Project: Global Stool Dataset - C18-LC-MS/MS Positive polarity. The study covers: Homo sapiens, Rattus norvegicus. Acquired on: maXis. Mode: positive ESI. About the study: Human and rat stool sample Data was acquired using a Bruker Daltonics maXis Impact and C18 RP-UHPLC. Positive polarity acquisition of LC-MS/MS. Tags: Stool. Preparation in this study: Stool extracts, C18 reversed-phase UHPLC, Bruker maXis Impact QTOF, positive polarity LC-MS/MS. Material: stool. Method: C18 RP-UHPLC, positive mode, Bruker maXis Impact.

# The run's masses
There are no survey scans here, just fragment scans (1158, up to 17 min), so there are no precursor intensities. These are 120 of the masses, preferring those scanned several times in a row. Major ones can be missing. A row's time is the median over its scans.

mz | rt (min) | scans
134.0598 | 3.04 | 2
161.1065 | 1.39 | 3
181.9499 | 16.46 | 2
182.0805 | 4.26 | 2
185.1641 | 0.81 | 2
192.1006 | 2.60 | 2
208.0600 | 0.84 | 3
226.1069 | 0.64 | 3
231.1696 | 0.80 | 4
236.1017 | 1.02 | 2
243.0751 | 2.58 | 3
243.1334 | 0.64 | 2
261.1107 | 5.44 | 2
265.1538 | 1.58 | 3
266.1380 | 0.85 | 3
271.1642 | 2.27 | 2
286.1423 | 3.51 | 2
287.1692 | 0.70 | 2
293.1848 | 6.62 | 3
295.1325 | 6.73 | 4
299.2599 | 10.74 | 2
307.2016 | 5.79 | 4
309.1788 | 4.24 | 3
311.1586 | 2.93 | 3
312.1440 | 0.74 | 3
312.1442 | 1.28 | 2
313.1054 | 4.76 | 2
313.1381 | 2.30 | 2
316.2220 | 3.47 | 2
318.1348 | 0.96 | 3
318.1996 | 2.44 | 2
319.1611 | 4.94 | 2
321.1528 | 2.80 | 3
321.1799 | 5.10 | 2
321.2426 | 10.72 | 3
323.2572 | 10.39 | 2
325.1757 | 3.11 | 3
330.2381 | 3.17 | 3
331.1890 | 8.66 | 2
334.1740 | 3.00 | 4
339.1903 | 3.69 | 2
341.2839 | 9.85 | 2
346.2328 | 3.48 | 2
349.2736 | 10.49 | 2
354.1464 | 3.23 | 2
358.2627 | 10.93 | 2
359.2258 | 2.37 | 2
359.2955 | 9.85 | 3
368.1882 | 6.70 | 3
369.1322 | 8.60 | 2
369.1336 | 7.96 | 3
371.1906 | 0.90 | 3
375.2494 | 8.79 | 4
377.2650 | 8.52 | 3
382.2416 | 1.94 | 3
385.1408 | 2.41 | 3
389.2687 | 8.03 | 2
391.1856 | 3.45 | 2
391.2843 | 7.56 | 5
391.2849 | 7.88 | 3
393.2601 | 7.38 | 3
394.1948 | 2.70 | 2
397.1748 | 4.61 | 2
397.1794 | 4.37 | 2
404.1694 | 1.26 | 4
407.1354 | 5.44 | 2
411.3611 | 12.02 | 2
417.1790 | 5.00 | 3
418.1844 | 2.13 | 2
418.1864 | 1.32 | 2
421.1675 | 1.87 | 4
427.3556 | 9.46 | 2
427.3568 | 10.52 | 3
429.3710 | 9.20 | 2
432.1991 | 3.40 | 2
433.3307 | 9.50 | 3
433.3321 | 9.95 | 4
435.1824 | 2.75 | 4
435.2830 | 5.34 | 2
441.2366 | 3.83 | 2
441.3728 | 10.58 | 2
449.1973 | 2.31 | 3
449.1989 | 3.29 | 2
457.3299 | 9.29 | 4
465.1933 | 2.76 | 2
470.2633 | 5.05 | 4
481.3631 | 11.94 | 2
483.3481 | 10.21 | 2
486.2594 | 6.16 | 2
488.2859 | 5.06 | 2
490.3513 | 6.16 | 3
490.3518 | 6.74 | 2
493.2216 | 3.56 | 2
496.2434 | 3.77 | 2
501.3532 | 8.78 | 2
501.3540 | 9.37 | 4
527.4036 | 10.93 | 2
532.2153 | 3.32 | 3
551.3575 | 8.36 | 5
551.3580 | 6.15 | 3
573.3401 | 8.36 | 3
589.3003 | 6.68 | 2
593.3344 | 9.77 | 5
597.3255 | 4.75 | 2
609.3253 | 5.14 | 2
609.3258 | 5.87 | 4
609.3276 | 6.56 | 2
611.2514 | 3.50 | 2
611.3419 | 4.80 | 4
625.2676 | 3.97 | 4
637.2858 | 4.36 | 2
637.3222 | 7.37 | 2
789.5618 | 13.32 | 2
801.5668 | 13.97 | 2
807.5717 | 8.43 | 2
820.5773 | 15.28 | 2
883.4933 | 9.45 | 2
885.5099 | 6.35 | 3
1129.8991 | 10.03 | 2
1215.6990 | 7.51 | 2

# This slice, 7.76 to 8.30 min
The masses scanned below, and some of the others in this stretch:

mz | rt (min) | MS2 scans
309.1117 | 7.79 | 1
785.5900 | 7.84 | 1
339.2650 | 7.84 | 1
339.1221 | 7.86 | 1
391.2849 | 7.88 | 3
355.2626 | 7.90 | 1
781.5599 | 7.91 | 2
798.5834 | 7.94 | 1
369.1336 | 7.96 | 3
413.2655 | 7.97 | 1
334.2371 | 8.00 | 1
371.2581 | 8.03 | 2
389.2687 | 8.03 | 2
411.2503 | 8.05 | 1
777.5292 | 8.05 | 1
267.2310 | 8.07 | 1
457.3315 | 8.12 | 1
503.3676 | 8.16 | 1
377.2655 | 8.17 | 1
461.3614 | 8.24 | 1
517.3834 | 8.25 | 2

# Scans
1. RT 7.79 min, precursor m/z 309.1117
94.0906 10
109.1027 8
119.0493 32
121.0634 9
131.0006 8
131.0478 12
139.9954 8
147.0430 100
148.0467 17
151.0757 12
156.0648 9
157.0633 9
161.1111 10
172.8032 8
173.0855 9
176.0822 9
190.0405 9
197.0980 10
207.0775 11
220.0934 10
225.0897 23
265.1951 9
Composition C19H17O4+; not identified further. Confidence 0.96.
Peak formulas, by exact mass:
- 119.0493 = C8H7O+
- 121.0634 = C8H9O+
- 131.0478 = C9H7O+
- 147.0430 = C9H7O2+
- 151.0757 = C9H11O2+
- 157.0633 = C11H9O+
- 225.0897 = C15H13O2+ (loss of C4H4O2)
Ranked candidates for C19H16O4 [M+H]+:
- 5-hydroxy-1,7-bis(4-hydroxyphenyl)hepta-1,4,6-trien-3-one, O=C(C=Cc1ccc(O)cc1)C=C(O)C=Cc1ccc(O)cc1 (0.10)
- 5-hydroxy-1,7-bis(3-hydroxyphenyl)hepta-1,4,6-trien-3-one, O=C(C=Cc1cccc(O)c1)C=C(O)C=Cc1cccc(O)c1 (0.03)
- other (0.87)

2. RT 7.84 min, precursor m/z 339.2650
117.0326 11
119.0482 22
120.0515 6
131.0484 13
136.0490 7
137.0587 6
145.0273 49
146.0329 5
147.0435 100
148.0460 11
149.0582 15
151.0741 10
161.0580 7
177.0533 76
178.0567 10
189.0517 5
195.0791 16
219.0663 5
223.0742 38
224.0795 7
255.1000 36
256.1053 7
Tentative composition C24H35O+. This scan alone may not settle the call. Much of the strong signal is not assigned to this ion.

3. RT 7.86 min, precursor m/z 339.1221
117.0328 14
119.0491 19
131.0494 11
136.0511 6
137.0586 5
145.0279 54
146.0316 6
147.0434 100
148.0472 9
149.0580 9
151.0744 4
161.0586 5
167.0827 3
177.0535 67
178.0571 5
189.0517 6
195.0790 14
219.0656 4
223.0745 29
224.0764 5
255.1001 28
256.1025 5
Neutral formula C20H18O5 ([M+H]+); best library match Demethoxycurcumin, SMILES COc1cc(C=CC(=O)CC(=O)C=Cc2ccc(O)cc2)ccc1O. Belongs to Phenylpropanoids and polyketides > Diarylheptanoids.
Peak formulas, by exact mass:
- 117.0328 = C8H5O+
- 119.0491 = C8H7O+ (piece *C=Cc1ccc(O)cc1)
- 131.0494 = C9H7O+
- 137.0586 = C8H9O2+
- 145.0279 = C9H5O2+
- 147.0434 = C9H7O2+ coumaroyl acylium
- 149.0580 = C9H9O2+
- 151.0744 = C9H11O2+
- 161.0586 = C10H9O2+ (piece *CC(=O)C=Cc1ccc(O)cc1)
- 177.0535 = C10H9O3+ feruloyl acylium
- 195.0790 = C14H11O+
- 219.0656 = C12H11O4+ (piece *C(=O)CC(=O)C=Cc1ccc(O)c(OC)c1)
- 223.0745 = C15H11O2+
- 255.1001 = C16H15O3+ (loss of C4H4O2)

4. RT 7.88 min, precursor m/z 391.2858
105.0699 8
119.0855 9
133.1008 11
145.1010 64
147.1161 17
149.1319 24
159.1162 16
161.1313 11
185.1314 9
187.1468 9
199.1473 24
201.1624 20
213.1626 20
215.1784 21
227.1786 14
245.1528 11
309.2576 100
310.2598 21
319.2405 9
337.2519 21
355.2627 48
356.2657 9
12-Ketolithocholic acid, C24H38O4, [M+H]+, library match (level 2). SMILES CC(CCC(=O)O)C1CCC2C3CCC4CC(O)CCC4(C)C3CC(=O)C12C.
Peak formulas, by exact mass:
- 105.0699 = C8H9+
- 119.0855 = C9H11+
- 133.1008 = C10H13+
- 145.1010 = C11H13+
- 147.1161 = C11H15+
- 149.1319 = C11H17+
- 159.1162 = C12H15+
- 161.1313 = C12H17+
- 185.1314 = C14H17+
- 187.1468 = C14H19+
- 199.1473 = C15H19+
- 201.1624 = C15H21+
- 213.1626 = C16H21+
- 215.1784 = C16H23+
- 227.1786 = C17H23+
- 245.1528 = C16H21O2+
- 309.2576 = C23H33+
- 319.2405 = C24H31+
- 337.2519 = C24H33O+ (loss of 3 H2O)
- 355.2627 = C24H35O2+ (loss of 2 H2O)

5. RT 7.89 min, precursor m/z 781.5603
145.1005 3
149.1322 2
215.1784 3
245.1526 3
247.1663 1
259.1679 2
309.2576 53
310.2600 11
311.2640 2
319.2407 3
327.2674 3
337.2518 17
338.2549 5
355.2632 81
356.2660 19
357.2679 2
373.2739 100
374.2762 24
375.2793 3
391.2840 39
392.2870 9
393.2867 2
Elutes with scan 4, and together they fit one molecule, C24H38O4, as [M+H]+ there and [2M+H]+ here. The ion is then C48H77O8+.
Peak formulas, by exact mass:
- 309.2576 = C23H33+
- 337.2518 = C24H33O+
- 355.2632 = C24H35O2+
- 373.2739 = C24H37O3+
- 391.2840 = C24H39O4+

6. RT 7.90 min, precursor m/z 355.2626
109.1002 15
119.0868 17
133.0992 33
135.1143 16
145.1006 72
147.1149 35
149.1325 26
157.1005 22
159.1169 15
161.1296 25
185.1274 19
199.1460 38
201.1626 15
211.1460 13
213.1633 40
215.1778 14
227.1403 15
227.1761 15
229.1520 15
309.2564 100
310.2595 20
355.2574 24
Comes out with scan 4, and the two masses fit one molecule, C24H38O4, as [M+H]+ there and [M+H-2H2O]+ here. So this ion is probably C24H35O2+.
Peak formulas, by exact mass:
- 109.1002 = C8H13+
- 145.1006 = C11H13+
- 147.1149 = C11H15+
- 149.1325 = C11H17+
- 157.1005 = C12H13+
- 159.1169 = C12H15+
- 199.1460 = C15H19+
- 201.1626 = C15H21+
- 211.1460 = C16H19+
- 213.1633 = C16H21+
- 215.1778 = C16H23+
- 227.1403 = C16H19O+
- 309.2564 = C23H33+ (loss of CH2O2)

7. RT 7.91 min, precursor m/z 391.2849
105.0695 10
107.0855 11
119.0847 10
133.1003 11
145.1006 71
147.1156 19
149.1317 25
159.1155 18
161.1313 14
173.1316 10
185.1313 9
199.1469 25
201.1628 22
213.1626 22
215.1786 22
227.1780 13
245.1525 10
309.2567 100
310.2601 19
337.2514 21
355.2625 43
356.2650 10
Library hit: 12-Ketolithocholic acid; C24H38O4; [M+H]+; CC(CCC(=O)O)C1CCC2C3CCC4CC(O)CCC4(C)C3CC(=O)C12C. (Lipids and lipid-like molecules / Steroids and steroid derivatives).
Peak formulas, by exact mass:
- 105.0695 = C8H9+
- 107.0855 = C8H11+
- 119.0847 = C9H11+
- 133.1003 = C10H13+
- 145.1006 = C11H13+
- 147.1156 = C11H15+
- 149.1317 = C11H17+
- 159.1155 = C12H15+
- 161.1313 = C12H17+
- 173.1316 = C13H17+
- 185.1313 = C14H17+
- 199.1469 = C15H19+
- 201.1628 = C15H21+
- 213.1626 = C16H21+
- 215.1786 = C16H23+
- 227.1780 = C17H23+
- 245.1525 = C16H21O2+
- 309.2567 = C23H33+
- 337.2514 = C24H33O+ (loss of 3 H2O)
- 355.2625 = C24H35O2+ (loss of 2 H2O)

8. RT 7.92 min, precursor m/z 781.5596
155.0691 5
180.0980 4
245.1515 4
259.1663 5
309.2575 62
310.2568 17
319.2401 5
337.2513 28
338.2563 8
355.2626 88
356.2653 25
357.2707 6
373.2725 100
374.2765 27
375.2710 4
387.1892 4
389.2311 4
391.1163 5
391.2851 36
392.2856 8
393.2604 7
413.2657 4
Appears at about the same time as scan 4, and together they fit one molecule, C24H38O4, as [M+H]+ there and [2M+H]+ here. So this ion is probably C48H77O8+.
Peak formulas, by exact mass:
- 155.0691 = C8H11O3+
- 259.1663 = C17H23O2+
- 309.2575 = C23H33+
- 319.2401 = C24H31+
- 337.2513 = C24H33O+
- 355.2626 = C24H35O2+
- 373.2725 = C24H37O3+
- 375.2710 = C20H39O6+
- 391.2851 = C24H39O4+
- 393.2604 = C23H37O5+

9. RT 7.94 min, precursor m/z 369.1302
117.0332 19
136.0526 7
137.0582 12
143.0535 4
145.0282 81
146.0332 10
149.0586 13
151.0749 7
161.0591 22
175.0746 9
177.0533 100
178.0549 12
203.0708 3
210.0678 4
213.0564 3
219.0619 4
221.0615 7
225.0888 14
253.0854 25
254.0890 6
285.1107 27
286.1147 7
Putatively curcumin (C21H20O6, [M+H]+): COc1cc(C=CC(=O)CC(=O)C=Cc2ccc(O)c(OC)c2)ccc1O The spectrum does not separate it from COc1cc(C=CC(=O)C=C(O)C=Cc2ccc(O)c(OC)c2)ccc1O.
Peak formulas, by exact mass:
- 117.0332 = C8H5O+
- 137.0582 = C8H9O2+
- 145.0282 = C9H5O2+
- 149.0586 = C9H9O2+
- 151.0749 = C9H11O2+
- 161.0591 = C10H9O2+
- 175.0746 = C11H11O2+
- 177.0533 = C10H9O3+
- 225.0888 = C15H13O2+
- 253.0854 = C16H13O3+
- 285.1107 = C17H17O4+ (loss of C4H4O2)

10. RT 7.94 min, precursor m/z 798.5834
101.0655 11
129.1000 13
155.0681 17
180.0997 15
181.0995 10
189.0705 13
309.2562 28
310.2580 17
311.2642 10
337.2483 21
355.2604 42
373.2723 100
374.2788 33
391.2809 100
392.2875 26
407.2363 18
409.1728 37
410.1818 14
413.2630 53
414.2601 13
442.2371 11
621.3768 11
Appears at about the same time as scan 4, and the two masses fit one molecule, C24H38O4, as [M+H]+ there and [2M+NH4]+ here. So this ion is probably C48H80NO8+.
Peak formulas, by exact mass:
- 180.0997 = C10H14NO2+
- 181.0995 = C14H13+
- 189.0705 = C15H9+
- 309.2562 = C23H33+
- 355.2604 = C24H35O2+
- 373.2723 = C24H37O3+
- 391.2809 = C24H39O4+
- 407.2363 = C30H31O+
- 410.1818 = C20H28NO8+
- 414.2601 = C25H36NO4+

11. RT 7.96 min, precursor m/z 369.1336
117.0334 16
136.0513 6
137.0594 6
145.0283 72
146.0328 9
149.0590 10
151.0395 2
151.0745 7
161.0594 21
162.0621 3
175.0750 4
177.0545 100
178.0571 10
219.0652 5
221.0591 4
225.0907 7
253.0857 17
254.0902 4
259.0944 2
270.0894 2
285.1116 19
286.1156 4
Level 2: curcumin | C21H20O6 | [M+H]+ | COc1cc(C=CC(=O)CC(=O)C=Cc2ccc(O)c(OC)c2)ccc1O Could also be COc1cc(C=CC(=O)C=C(O)C=Cc2ccc(O)c(OC)c2)ccc1O.
Peak formulas, by exact mass:
- 117.0334 = C8H5O+
- 137.0594 = C8H9O2+
- 145.0283 = C9H5O2+
- 149.0590 = C9H9O2+
- 151.0745 = C9H11O2+
- 161.0594 = C10H9O2+
- 175.0750 = C11H11O2+
- 177.0545 = C10H9O3+
- 219.0652 = C12H11O4+
- 221.0591 = C15H9O2+
- 225.0907 = C15H13O2+
- 253.0857 = C16H13O3+
- 285.1116 = C17H17O4+ (loss of C4H4O2)

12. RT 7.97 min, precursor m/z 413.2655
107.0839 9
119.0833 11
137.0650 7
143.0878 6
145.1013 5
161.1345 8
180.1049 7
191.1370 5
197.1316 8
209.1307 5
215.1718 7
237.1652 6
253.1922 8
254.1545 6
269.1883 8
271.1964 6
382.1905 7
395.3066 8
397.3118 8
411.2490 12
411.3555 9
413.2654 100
Tentative composition C24H38NaO4+. This scan alone may not settle the call.

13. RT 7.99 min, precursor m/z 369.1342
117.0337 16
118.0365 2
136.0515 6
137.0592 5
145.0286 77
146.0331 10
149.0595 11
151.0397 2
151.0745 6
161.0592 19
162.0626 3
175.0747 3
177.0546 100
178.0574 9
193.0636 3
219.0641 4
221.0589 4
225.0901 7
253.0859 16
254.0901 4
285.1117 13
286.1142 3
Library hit: curcumin; C21H20O6; [M+H]+; COc1cc(C=CC(=O)CC(=O)C=Cc2ccc(O)c(OC)c2)ccc1O. Stereochemistry is not determined.
Peak formulas, by exact mass:
- 117.0337 = C8H5O+
- 137.0592 = C8H9O2+
- 145.0286 = C9H5O2+
- 149.0595 = C9H9O2+ (piece *C=Cc1ccc(O)c(OC)c1)
- 151.0745 = C9H11O2+ (piece *C=Cc1ccc(O)c(OC)c1)
- 161.0592 = C10H9O2+
- 175.0747 = C11H11O2+
- 177.0546 = C10H9O3+ feruloyl acylium
- 193.0636 = C14H9O+
- 219.0641 = C12H11O4+ (piece *C(=O)CC(=O)C=Cc1ccc(O)c(OC)c1)
- 221.0589 = C15H9O2+
- 225.0901 = C15H13O2+
- 253.0859 = C16H13O3+
- 285.1117 = C17H17O4+ (loss of C4H4O2)

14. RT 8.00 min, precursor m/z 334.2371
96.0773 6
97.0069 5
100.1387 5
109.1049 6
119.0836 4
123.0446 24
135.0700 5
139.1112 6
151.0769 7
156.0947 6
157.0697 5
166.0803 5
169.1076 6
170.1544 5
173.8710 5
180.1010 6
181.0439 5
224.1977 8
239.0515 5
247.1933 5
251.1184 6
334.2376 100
Likely formula C20H31NO3 ([M+H]+, ion C20H32NO3+).

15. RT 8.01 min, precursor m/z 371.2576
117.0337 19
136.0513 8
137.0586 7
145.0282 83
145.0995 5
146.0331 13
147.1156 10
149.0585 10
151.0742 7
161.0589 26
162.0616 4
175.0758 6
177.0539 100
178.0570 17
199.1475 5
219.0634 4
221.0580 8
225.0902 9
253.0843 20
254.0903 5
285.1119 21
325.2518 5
Composition C24H35O3+; not identified further. This scan alone may not settle the call. Confidence 0.91.
Peak formulas, by exact mass:
- 117.0337 = C8H5O+
- 137.0586 = C8H9O2+
- 145.0282 = C9H5O2+
- 145.0995 = C11H13+
- 147.1156 = C11H15+
- 149.0585 = C9H9O2+
- 151.0742 = C9H11O2+
- 161.0589 = C10H9O2+
- 175.0758 = C11H11O2+
- 177.0539 = C10H9O3+
- 199.1475 = C15H19+
- 325.2518 = C23H33O+ (loss of CH2O2)

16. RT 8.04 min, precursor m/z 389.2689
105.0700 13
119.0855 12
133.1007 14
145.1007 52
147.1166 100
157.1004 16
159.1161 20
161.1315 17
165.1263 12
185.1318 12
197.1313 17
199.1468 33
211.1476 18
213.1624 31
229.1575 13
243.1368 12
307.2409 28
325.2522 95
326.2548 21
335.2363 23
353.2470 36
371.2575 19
Composition C24H37O4+; not identified further. Confidence 1.00. Likely class: Steroids and steroid derivatives.
Peak formulas, by exact mass:
- 105.0700 = C8H9+
- 119.0855 = C9H11+
- 133.1007 = C10H13+
- 145.1007 = C11H13+
- 147.1166 = C11H15+
- 157.1004 = C12H13+
- 159.1161 = C12H15+
- 161.1315 = C12H17+
- 165.1263 = C11H17O+
- 185.1318 = C14H17+
- 197.1313 = C15H17+
- 199.1468 = C15H19+
- 211.1476 = C16H19+
- 213.1624 = C16H21+
- 229.1575 = C16H21O+
- 243.1368 = C16H19O2+
- 307.2409 = C23H31+
- 325.2522 = C23H33O+ (loss of CH2O2 + H2O)
- 335.2363 = C24H31O+ (loss of 3 H2O)
- 353.2470 = C24H33O2+ (loss of 2 H2O)
- 371.2575 = C24H35O3+ (loss of H2O)

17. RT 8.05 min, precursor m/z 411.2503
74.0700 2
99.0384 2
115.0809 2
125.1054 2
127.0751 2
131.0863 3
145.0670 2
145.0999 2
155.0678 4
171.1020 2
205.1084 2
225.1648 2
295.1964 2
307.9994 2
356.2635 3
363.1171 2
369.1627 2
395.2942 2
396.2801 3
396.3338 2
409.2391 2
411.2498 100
Tentative composition C24H36NaO4+. This scan alone may not settle the call.

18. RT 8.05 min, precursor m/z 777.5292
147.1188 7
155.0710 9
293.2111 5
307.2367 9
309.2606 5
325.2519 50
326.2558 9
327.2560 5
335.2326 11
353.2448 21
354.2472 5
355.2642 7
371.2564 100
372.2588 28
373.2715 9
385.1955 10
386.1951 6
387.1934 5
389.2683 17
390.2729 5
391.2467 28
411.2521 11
Composition C48H73O8+; not identified further. Confidence 0.98. Likely class: Steroids and steroid derivatives.
Peak formulas, by exact mass:
- 293.2111 = C18H29O3+
- 325.2519 = C23H33O+
- 353.2448 = C24H33O2+
- 355.2642 = C24H35O2+
- 371.2564 = C24H35O3+
- 373.2715 = C24H37O3+
- 385.1955 = C30H25+
- 387.1934 = C26H27O3+
- 389.2683 = C24H37O4+
- 391.2467 = C23H35O5+
- 411.2521 = C26H35O4+

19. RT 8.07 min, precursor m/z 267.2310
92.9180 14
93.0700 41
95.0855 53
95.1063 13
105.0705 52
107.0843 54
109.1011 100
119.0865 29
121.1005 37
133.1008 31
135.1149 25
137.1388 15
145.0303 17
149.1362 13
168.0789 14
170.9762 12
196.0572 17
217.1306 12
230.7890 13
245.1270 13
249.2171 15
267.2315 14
Composition C17H31O2+; not identified further. Confidence 0.99.
Peak formulas, by exact mass:
- 93.0700 = C7H9+
- 95.0855 = C7H11+
- 105.0705 = C8H9+
- 107.0843 = C8H11+
- 109.1011 = C8H13+
- 121.1005 = C9H13+
- 133.1008 = C10H13+
- 135.1149 = C10H15+
- 267.2315 = precursor

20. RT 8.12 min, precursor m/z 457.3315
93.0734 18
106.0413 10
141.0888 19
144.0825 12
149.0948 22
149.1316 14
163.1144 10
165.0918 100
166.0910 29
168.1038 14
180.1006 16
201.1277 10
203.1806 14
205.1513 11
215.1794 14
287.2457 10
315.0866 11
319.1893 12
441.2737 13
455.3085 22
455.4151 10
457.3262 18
Tentative composition C29H45O4+.

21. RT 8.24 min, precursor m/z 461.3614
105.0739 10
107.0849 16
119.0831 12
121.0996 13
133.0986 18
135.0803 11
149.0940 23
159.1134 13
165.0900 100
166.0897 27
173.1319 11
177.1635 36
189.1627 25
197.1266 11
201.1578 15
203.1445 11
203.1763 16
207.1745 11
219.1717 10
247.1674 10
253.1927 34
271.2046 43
Tentative composition C29H49O4+. Confidence 0.57.
Peak formulas, by exact mass:
- 107.0849 = C8H11+
- 121.0996 = C9H13+
- 135.0803 = C9H11O+
- 165.0900 = C10H13O2+
- 173.1319 = C13H17+
- 177.1635 = C13H21+
- 189.1627 = C14H21+
- 207.1745 = C14H23O+
- 219.1717 = C15H23O+
- 247.1674 = C16H23O2+
- 253.1927 = C19H25+
- 271.2046 = C19H27O+

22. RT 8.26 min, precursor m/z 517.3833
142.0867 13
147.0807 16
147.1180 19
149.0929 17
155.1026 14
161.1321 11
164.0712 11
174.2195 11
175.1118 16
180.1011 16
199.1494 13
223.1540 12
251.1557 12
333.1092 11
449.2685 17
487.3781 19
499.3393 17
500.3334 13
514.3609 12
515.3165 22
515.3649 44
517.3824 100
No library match. No formula scored well. Fragments with one fitting formula: 161.1321 C12H17+, 142.0867 C7H12NO2+.

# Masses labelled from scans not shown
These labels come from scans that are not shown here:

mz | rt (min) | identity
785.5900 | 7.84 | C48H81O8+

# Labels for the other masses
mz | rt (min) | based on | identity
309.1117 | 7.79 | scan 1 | C19H17O4+
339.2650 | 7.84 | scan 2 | tentatively C24H35O+ (the spectrum may be mixed)
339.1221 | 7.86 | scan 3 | putatively Demethoxycurcumin, C20H18O5 [M+H]+
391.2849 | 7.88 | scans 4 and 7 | putatively 12-Ketolithocholic acid, C24H38O4 [M+H]+
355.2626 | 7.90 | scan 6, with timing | probably [M+H-2H2O]+ of the molecule that gives 391.2849 (putatively 12-Ketolithocholic acid)
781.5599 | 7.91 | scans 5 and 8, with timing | probably [2M+H]+ of the molecule that gives 391.2849 (putatively 12-Ketolithocholic acid)
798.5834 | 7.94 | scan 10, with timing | probably [2M+NH4]+ of the molecule that gives 391.2849 (putatively 12-Ketolithocholic acid)
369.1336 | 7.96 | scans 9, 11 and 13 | putatively curcumin or an isomer, C21H20O6 [M+H]+
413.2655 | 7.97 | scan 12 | tentatively C24H38NaO4+
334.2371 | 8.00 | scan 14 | probably C20H31NO3 [M+H]+
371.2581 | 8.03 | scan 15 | probably C24H35O3+
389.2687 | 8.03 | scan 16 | C24H37O4+
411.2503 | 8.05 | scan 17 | tentatively C24H36NaO4+
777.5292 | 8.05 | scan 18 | C48H73O8+
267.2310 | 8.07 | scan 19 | C17H31O2+
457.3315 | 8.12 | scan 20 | tentatively C29H45O4+
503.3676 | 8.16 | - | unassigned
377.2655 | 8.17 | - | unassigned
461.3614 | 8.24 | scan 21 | tentatively C29H49O4+
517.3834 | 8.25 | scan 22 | unassigned

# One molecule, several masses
- At 7.88 min, 4 masses probably come from one molecule, putatively 12-Ketolithocholic acid (C24H38O4): 391.2849 [M+H]+, 355.2626 [M+H-2H2O]+, 781.5599 [2M+H]+ and 798.5834 [2M+NH4]+.